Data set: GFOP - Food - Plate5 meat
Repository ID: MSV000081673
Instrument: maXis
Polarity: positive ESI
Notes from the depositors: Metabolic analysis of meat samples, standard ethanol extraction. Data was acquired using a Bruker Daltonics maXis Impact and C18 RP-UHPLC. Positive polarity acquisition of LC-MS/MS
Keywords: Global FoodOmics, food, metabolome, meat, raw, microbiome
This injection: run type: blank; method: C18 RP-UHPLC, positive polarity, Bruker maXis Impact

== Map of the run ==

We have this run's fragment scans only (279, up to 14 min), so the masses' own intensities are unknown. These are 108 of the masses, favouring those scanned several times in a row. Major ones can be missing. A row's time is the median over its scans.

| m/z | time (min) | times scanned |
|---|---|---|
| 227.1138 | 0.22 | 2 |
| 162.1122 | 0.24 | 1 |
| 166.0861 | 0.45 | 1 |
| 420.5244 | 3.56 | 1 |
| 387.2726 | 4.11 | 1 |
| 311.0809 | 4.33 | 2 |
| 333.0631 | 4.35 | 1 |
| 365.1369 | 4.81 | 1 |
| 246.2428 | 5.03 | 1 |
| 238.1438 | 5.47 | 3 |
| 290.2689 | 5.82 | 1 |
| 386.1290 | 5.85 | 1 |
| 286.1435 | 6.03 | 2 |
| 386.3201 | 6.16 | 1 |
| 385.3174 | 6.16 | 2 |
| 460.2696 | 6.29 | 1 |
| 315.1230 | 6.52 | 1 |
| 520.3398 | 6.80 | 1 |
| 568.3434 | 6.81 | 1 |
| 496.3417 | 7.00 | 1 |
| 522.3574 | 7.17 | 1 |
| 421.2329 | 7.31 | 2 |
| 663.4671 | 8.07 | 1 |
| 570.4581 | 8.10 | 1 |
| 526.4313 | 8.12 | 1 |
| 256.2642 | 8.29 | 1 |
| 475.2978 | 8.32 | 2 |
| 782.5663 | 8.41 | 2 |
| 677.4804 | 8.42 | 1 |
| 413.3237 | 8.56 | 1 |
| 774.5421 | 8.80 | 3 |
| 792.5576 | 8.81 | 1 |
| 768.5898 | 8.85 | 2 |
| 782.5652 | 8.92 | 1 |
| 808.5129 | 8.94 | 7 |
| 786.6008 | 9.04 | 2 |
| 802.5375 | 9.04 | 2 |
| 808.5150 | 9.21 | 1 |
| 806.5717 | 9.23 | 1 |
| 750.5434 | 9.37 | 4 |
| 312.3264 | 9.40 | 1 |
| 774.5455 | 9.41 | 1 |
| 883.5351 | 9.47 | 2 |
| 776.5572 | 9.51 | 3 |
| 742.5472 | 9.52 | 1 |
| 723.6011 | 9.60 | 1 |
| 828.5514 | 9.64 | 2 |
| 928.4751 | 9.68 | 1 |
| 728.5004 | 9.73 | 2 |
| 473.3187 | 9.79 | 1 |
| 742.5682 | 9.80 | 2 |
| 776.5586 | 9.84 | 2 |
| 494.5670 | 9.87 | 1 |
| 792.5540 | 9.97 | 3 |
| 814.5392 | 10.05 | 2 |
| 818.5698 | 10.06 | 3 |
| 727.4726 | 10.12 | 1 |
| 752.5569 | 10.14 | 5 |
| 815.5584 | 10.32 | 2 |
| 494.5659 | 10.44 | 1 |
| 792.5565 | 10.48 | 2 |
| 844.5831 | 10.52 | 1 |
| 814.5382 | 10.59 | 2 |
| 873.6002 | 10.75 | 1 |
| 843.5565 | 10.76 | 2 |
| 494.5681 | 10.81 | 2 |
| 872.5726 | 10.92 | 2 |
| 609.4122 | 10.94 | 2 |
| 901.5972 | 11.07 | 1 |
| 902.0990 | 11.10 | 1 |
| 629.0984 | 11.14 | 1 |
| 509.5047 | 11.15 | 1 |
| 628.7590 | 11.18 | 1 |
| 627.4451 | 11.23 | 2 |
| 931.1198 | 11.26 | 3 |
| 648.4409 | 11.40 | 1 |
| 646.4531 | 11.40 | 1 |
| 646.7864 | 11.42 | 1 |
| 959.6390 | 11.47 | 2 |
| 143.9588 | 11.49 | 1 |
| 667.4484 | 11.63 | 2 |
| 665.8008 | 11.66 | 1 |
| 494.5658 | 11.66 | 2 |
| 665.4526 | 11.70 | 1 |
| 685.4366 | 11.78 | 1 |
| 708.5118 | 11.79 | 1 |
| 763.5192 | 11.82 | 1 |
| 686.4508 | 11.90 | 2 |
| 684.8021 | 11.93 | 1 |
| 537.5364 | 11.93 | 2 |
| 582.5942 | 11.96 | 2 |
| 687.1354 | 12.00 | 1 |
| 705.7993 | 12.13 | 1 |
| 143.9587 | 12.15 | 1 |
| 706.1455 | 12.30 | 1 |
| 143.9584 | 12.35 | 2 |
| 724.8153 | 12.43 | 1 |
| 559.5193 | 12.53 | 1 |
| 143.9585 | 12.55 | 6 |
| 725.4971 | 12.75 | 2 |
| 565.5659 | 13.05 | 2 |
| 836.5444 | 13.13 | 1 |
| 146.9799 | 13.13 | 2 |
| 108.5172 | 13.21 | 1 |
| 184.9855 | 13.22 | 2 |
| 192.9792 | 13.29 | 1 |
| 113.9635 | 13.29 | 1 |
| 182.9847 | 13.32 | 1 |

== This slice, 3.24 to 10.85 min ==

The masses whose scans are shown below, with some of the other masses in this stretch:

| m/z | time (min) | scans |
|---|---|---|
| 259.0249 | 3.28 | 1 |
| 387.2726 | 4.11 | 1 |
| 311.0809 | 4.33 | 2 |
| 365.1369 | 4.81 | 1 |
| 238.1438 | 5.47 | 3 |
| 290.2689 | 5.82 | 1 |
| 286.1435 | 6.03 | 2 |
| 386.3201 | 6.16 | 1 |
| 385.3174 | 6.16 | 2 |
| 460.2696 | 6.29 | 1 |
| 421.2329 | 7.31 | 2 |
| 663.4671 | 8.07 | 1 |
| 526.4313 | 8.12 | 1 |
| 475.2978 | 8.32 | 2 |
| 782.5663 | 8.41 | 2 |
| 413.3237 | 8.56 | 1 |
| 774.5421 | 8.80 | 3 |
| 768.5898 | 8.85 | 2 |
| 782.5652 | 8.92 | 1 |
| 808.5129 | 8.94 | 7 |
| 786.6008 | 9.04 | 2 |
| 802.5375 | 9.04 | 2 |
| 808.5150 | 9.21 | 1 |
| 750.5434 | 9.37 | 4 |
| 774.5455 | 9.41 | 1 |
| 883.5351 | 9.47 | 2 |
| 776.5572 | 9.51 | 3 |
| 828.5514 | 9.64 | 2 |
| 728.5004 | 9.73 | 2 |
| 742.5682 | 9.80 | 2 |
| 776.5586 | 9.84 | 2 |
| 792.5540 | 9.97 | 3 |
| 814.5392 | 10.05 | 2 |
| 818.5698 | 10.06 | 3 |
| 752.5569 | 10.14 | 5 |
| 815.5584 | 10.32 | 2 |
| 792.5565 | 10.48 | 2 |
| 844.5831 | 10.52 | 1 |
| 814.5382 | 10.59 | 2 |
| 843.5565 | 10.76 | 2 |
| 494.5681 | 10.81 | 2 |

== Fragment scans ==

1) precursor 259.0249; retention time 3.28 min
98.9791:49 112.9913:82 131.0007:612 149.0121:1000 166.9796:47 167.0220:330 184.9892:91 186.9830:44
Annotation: Likely metal adduct ion.

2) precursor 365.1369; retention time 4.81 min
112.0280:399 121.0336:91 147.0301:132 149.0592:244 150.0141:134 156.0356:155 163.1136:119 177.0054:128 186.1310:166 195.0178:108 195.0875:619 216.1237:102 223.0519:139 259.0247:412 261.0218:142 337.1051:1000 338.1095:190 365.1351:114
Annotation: Losses from the precursor: C2H4 to 337.1051.

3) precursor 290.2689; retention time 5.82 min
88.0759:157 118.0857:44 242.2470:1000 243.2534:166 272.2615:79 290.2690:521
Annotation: Likely formula C16H35NO3 ([M+H]+, ion C16H36NO3+).
Structure candidates for C16H35NO3 [M+H]+, most likely first:
N,N-bis(2-hydroxyethyl)dodecan-1-amine oxide, CCCCCCCCCCCC[N+]([O-])(CCO)CCO, p=46%
other, p=54%
Peak assignments:
m/z 290.2690 precursor
m/z 242.2470 C15H32NO+ (CH4O2 lost)
m/z 118.0857 C5H12NO2+ (C11H24O lost)
m/z 88.0759 C4H10NO+

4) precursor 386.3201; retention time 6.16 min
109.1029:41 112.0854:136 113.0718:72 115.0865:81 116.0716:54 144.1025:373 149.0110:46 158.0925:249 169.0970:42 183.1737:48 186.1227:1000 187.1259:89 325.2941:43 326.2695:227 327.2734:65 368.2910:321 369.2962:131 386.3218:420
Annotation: Likely Ethyl lauroyl arginate, CCCCCCCCCCCC(=O)NC(CCCN=C(N)N)C(=O)OCC or a close isomer (C20H40N4O3, [M+H]+). What was isolated is the M+1 isotope of that ion.

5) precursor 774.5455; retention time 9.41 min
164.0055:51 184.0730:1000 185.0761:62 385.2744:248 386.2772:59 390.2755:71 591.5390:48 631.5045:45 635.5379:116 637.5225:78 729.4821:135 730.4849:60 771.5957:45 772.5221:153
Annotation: Tentative composition C45H77NO7P+.
Peak assignments:
m/z 729.4821 C43H70O7P+ (C2H7N lost)
m/z 637.5225 C42H69O4+ (C3H8NO3P lost)
m/z 635.5379 C43H71O3+ (C2H6NO4P lost)
m/z 385.2744 C25H37O3+
m/z 184.0730 C5H15NO4P+

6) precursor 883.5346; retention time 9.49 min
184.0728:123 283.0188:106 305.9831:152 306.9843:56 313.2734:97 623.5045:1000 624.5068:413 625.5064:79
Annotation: Likely formula C47H79O13P ([M+H]+, ion C47H80O13P+).
Peak assignments:
m/z 313.2734 C19H37O3+
m/z 283.0188 C8H12O9P+

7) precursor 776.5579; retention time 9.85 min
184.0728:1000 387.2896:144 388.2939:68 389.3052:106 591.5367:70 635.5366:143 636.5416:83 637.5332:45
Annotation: Ion formula C45H79NO7P+; adduct and structure open.
Peak assignments:
m/z 636.5416 C39H75NO3P+ (C6H4O4 lost)
m/z 591.5367 C38H71O4+ (C7H8NO3P lost)
m/z 389.3052 C25H41O3+
m/z 387.2896 C25H39O3+
m/z 184.0728 C5H15NO4P+

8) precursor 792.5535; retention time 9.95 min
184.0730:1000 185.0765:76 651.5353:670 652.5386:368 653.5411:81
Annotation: Ion formula C45H79NO8P+; adduct and structure open. Class: Glycerophospholipids.
Peak assignments:
m/z 652.5386 C39H75NO4P+ (C6H4O4 lost)
m/z 651.5353 C43H71O4+ (C2H8NO4P lost)
m/z 184.0730 C5H15NO4P+

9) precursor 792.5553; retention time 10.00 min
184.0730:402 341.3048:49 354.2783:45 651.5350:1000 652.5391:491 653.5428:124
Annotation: Ion formula C45H79NO8P+; adduct and structure open. Class: Glycerophospholipids.
Peak assignments:
m/z 651.5350 C43H71O4+ (C2H8NO4P lost)
m/z 341.3048 C21H41O3+
m/z 184.0730 C5H15NO4P+

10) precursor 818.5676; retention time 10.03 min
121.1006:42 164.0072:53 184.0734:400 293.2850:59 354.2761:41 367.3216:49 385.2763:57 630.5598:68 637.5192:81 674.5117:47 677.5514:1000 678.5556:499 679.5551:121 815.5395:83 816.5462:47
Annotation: Ion formula C47H81NO8P+; adduct and structure open.
Peak assignments:
m/z 677.5514 C45H73O4+ (C2H8NO4P lost)
m/z 367.3216 C23H43O3+
m/z 293.2850 C20H37O+
m/z 184.0734 C5H15NO4P+
m/z 121.1006 C9H13+

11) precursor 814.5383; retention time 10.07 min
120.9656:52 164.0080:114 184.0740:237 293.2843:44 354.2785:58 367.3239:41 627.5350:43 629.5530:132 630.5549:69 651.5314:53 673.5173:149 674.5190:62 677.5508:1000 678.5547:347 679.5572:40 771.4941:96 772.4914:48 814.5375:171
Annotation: Tentative composition C45H78NNaO8P+.
Peak assignments:
m/z 814.5375 precursor
m/z 772.4914 C42H72NNaO8P+ (C3H6 lost)
m/z 771.4941 C43H73NaO8P+ (C2H5N lost)
m/z 677.5508 C43H74NaO4+ (C2H4NO4P lost)
m/z 629.5530 C41H73O4+ (C4H5NNaO4P lost)
m/z 293.2843 C20H37O+
m/z 164.0080 C2H8NNaO4P+

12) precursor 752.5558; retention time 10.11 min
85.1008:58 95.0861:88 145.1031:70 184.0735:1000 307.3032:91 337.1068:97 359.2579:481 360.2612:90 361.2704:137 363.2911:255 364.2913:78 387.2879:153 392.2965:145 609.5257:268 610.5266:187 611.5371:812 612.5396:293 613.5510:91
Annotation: Ion formula C43H79NO7P+; adduct and structure open. Class: Glycerophospholipids.
Peak assignments:
m/z 611.5371 C41H71O3+ (C2H8NO4P lost)
m/z 610.5266 C37H73NO3P+ (C6H6O4 lost)
m/z 387.2879 C25H39O3+
m/z 361.2704 C23H37O3+
m/z 359.2579 C23H35O3+
m/z 95.0861 C7H11+
m/z 85.1008 C6H13+

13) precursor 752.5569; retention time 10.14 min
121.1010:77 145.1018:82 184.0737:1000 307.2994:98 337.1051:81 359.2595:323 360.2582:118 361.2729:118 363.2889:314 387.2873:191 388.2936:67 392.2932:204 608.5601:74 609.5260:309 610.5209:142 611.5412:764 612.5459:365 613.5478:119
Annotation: Ion formula C43H79NO7P+; adduct and structure open.
Peak assignments:
m/z 611.5412 C41H71O3+ (C2H8NO4P lost)
m/z 609.5260 C41H69O3+
m/z 608.5601 C38H74NO4+ (C5H5O3P lost)
m/z 387.2873 C25H39O3+
m/z 363.2889 C23H39O3+
m/z 361.2729 C23H37O3+
m/z 307.2994 C21H39O+
m/z 145.1018 C11H13+
m/z 121.1010 C9H13+

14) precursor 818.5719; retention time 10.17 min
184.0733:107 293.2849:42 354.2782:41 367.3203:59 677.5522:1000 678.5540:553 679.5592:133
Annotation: Ion formula C47H81NO8P+; adduct and structure open.
Peak assignments:
m/z 678.5540 C41H77NO4P+ (C6H4O4 lost)
m/z 677.5522 C45H73O4+ (C2H8NO4P lost)
m/z 367.3203 C23H43O3+
m/z 293.2849 C20H37O+
m/z 184.0733 C5H15NO4P+

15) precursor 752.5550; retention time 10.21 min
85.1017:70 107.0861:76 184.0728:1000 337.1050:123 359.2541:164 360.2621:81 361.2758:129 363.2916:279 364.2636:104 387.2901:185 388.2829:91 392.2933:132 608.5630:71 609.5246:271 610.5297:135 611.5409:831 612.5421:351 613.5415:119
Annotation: Ion formula C43H79NO7P+; adduct and structure open.
Peak assignments:
m/z 611.5409 C41H71O3+ (C2H8NO4P lost)
m/z 608.5630 C38H74NO4+ (C5H5O3P lost)
m/z 388.2829 C24H38NO3+
m/z 387.2901 C25H39O3+
m/z 364.2636 C25H34NO+
m/z 360.2621 C19H39NO3P+
m/z 359.2541 C23H35O3+
m/z 184.0728 C5H15NO4P+
m/z 107.0861 C8H11+
m/z 85.1017 C6H13+

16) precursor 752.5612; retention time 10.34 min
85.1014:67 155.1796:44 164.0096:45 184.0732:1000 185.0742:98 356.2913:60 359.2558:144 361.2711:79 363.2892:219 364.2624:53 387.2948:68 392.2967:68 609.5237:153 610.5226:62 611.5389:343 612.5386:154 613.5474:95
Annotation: Level 4: C43H79NO7P+.
Peak assignments:
m/z 611.5389 C41H71O3+ (C2H8NO4P lost)
m/z 363.2892 C23H39O3+
m/z 361.2711 C23H37O3+
m/z 359.2558 C23H35O3+
m/z 184.0732 C5H15NO4P+
m/z 164.0096 C4H7NO4P+
m/z 155.1796 C11H23+
m/z 85.1014 C6H13+

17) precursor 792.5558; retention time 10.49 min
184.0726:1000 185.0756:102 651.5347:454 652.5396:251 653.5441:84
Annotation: Ion formula C45H79NO8P+; adduct and structure open.
Peak assignments:
m/z 652.5396 C39H75NO4P+ (C6H4O4 lost)
m/z 651.5347 C43H71O4+ (C2H8NO4P lost)
m/z 184.0726 C5H15NO4P+

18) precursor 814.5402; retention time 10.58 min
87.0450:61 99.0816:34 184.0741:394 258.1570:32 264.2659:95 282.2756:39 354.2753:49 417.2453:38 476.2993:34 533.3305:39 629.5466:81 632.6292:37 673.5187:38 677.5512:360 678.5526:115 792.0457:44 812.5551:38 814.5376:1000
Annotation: The ion is best explained as C47H77NO8P+.
Peak assignments:
m/z 814.5376 precursor
m/z 677.5512 C45H73O4+ (C2H4NO4P lost)
m/z 673.5187 C45H69O4+ (C2H8NO4P lost)
m/z 629.5466 C41H73O4+ (C6H4NO4P lost)
m/z 264.2659 C18H34N+
m/z 99.0816 C6H11O+
m/z 87.0450 C4H7O2+

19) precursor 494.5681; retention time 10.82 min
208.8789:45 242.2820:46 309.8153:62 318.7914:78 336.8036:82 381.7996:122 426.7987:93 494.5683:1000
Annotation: Likely inorganic or metal-containing ion.

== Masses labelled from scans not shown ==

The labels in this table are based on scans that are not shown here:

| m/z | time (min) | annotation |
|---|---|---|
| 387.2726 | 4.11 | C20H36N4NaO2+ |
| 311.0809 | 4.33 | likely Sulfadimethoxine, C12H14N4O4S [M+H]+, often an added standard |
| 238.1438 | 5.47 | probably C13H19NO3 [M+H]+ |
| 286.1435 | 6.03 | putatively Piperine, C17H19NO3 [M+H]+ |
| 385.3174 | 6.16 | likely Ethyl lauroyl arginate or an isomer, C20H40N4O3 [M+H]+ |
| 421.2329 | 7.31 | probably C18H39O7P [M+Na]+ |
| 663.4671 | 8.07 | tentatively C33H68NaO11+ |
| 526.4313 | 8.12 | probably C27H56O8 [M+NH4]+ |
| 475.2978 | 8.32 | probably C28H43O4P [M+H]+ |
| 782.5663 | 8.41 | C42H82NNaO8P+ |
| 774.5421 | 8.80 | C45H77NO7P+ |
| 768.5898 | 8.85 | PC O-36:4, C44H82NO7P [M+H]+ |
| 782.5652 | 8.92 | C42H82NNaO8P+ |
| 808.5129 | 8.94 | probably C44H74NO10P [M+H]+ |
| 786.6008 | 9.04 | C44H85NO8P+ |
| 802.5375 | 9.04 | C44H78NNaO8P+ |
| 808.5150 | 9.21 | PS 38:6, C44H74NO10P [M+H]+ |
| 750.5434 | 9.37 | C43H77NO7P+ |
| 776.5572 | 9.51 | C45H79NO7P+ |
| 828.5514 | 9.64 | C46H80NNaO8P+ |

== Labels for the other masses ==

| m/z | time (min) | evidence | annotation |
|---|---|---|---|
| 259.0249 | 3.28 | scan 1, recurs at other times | probably a metal adduct ion (perhaps background, or a peak's tail) |
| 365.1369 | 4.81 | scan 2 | unassigned |
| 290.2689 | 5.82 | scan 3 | probably C16H35NO3 [M+H]+ |
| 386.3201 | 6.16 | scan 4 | perhaps an isotope peak of C20H41N4O3+ |
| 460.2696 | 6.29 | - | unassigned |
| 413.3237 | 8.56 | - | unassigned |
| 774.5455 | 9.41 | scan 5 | tentatively C45H77NO7P+ |
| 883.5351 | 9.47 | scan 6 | probably C47H79O13P [M+H]+ |
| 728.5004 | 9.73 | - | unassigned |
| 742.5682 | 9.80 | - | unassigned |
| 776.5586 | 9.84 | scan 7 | C45H79NO7P+ |
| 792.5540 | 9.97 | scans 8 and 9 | C45H79NO8P+ |
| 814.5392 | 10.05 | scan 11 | tentatively C45H78NNaO8P+ |
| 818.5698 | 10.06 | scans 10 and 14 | C47H81NO8P+ |
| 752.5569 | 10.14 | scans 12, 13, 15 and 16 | C43H79NO7P+ |
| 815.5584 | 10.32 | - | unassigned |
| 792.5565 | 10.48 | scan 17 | C45H79NO8P+ |
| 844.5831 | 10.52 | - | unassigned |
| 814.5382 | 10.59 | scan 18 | C47H77NO8P+ |
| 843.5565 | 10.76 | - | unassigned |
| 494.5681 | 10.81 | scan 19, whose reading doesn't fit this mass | unassigned |